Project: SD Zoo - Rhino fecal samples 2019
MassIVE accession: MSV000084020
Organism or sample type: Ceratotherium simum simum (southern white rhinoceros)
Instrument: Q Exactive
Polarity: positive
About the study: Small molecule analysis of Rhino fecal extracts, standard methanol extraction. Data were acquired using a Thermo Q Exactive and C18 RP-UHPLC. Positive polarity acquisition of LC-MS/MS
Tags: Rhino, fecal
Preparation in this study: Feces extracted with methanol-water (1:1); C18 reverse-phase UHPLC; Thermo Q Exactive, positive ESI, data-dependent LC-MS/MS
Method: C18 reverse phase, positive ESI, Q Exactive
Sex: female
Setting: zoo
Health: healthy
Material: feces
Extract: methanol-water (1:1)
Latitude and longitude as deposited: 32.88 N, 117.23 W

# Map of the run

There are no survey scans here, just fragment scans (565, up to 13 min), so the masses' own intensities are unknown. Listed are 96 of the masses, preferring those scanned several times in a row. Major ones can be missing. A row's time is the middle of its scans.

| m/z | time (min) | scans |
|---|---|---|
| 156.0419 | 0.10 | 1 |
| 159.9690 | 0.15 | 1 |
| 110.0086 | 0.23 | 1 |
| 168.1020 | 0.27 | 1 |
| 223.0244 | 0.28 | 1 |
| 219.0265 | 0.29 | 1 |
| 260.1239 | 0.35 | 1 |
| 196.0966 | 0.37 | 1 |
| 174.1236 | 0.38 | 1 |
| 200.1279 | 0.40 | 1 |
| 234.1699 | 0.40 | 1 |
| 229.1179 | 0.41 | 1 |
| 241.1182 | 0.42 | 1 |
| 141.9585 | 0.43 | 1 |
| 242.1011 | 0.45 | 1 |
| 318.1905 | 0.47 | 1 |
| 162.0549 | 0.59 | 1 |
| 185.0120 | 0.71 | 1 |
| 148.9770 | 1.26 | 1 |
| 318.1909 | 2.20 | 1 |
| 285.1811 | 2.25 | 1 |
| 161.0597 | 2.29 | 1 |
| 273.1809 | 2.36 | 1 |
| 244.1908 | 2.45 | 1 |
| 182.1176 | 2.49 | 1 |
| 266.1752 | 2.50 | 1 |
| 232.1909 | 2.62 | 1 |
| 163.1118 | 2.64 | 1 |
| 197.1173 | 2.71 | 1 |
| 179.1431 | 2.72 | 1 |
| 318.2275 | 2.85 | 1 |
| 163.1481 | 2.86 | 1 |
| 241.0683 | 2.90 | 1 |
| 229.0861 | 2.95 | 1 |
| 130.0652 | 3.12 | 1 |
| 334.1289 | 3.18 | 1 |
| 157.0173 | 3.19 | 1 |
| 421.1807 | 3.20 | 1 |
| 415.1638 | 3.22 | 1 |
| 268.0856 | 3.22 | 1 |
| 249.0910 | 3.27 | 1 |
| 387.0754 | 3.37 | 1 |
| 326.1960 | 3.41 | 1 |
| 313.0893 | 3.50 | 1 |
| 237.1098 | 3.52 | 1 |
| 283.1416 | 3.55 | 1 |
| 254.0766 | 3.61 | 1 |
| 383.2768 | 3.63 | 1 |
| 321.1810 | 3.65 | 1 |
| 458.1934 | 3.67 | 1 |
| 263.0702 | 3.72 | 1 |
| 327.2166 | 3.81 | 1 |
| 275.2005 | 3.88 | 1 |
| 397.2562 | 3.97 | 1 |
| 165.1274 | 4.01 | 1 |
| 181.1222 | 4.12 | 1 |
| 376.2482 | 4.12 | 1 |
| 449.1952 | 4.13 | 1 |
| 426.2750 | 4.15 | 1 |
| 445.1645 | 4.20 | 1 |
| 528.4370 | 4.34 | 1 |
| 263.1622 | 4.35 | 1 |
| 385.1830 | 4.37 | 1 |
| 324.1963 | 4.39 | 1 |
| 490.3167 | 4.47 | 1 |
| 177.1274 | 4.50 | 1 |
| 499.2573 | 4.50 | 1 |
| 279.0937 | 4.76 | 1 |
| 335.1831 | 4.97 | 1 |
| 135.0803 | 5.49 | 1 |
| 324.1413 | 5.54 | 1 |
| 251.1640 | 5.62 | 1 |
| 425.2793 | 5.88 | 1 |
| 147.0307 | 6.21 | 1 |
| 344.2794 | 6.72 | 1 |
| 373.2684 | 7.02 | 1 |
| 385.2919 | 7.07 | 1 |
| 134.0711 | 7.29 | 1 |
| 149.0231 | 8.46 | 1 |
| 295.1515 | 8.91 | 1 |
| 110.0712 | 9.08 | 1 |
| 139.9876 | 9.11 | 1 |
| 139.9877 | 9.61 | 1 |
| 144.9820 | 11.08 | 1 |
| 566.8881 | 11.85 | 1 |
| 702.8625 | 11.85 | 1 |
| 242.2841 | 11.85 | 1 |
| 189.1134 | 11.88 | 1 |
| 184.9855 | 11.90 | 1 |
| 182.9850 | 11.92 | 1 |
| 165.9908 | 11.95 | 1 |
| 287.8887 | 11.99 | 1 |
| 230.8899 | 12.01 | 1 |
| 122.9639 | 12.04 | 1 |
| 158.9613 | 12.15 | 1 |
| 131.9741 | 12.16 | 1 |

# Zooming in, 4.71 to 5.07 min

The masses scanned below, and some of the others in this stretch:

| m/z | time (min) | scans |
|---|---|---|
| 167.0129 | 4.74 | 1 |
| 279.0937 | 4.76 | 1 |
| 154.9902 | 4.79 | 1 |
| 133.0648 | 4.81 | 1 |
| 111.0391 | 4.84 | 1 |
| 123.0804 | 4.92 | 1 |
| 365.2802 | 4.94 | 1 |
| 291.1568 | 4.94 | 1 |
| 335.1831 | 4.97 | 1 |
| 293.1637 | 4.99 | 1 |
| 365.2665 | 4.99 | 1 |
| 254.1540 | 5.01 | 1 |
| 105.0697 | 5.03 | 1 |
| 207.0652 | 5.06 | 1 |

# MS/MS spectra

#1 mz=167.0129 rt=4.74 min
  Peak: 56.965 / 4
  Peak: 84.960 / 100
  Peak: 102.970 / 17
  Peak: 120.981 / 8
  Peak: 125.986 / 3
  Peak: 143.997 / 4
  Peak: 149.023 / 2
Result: Reads as inorganic or metal-containing ion.

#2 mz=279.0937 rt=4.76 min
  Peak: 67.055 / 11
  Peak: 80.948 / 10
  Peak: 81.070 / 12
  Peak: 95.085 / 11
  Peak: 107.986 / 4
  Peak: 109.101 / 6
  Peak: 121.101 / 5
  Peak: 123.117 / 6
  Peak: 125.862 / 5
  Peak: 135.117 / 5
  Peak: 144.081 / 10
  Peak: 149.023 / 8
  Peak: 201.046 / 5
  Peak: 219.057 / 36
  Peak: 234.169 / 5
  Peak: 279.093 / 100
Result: Precursor loses C6H6 to 201.046. The ion is C18H16OP+.

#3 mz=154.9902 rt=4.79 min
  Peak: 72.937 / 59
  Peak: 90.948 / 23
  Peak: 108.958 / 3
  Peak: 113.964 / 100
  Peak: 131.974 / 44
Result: Reads as inorganic or metal-containing ion.

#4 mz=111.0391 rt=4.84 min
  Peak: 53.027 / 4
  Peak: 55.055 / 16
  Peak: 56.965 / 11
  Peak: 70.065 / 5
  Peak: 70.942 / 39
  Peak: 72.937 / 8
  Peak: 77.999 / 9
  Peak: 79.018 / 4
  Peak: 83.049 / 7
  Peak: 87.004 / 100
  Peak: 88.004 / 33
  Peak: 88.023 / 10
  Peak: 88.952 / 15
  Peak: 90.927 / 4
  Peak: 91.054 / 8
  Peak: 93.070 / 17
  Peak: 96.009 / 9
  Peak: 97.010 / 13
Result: Unknown.

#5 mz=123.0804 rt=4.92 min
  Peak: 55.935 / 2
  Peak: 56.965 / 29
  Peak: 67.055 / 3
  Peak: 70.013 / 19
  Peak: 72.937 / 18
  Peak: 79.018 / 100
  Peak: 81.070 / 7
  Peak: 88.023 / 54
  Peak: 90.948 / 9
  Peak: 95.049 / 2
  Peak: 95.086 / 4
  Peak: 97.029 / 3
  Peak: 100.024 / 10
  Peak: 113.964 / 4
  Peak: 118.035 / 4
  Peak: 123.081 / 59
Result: Assigned product ions: 95.086 C7H11+, 81.070 C6H9+, 79.018 C5H3O+. C8H11O+; most likely C8H10O as [M+H]+. No structure assigned.

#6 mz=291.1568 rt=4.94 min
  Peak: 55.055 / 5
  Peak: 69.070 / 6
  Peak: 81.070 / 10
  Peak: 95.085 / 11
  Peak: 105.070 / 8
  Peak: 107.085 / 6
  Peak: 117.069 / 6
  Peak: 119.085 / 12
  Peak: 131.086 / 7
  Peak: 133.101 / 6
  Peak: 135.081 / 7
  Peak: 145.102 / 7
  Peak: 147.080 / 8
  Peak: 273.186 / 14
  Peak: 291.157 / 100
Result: Fragments: 147.080 C10H11O+, 119.085 C9H11+, 95.085 C7H11+, 81.070 C6H9+. C15H24NaO4+; most likely C15H24O4 as [M+Na]+. No structure assigned.

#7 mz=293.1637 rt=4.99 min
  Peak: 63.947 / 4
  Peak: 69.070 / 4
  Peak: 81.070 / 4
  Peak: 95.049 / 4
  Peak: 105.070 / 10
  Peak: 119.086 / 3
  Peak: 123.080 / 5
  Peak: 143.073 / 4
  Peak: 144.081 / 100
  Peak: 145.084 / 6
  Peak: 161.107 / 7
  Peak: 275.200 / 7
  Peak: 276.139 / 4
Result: Formula candidates: C11H25N4O3S+, score 0.56. The first would be C11H24N4O3S as [M+H]+. Assuming C11H25N4O3S+: fragments: 161.107 C10H13N2+, 144.081 C10H10N+, 105.070 C8H9+. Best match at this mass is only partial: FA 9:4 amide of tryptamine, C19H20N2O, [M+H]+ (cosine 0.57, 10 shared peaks).

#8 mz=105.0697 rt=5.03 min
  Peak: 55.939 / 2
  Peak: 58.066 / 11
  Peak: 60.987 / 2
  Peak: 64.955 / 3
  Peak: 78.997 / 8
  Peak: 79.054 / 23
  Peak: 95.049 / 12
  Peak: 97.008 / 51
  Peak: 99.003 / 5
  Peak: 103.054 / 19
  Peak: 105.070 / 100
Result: The ion is C8H9+.

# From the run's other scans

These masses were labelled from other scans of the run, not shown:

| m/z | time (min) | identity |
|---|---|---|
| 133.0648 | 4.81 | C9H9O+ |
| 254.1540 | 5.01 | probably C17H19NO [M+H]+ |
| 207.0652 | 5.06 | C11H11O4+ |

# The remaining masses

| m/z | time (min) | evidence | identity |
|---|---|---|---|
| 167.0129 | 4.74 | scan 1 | probably an inorganic or metal-containing ion |
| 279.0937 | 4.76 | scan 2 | probably C18H16OP+ |
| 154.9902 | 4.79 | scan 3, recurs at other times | probably an inorganic or metal-containing ion (perhaps background, or a peak's tail) |
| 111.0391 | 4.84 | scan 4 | not assigned |
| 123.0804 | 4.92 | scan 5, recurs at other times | probably C8H10O [M+H]+ (perhaps background, or a peak's tail) |
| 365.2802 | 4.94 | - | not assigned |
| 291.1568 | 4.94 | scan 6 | probably C15H24O4 [M+Na]+ |
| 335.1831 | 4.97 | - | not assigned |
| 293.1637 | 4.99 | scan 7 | not assigned |
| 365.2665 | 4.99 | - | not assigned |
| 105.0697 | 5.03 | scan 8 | probably C8H9+ |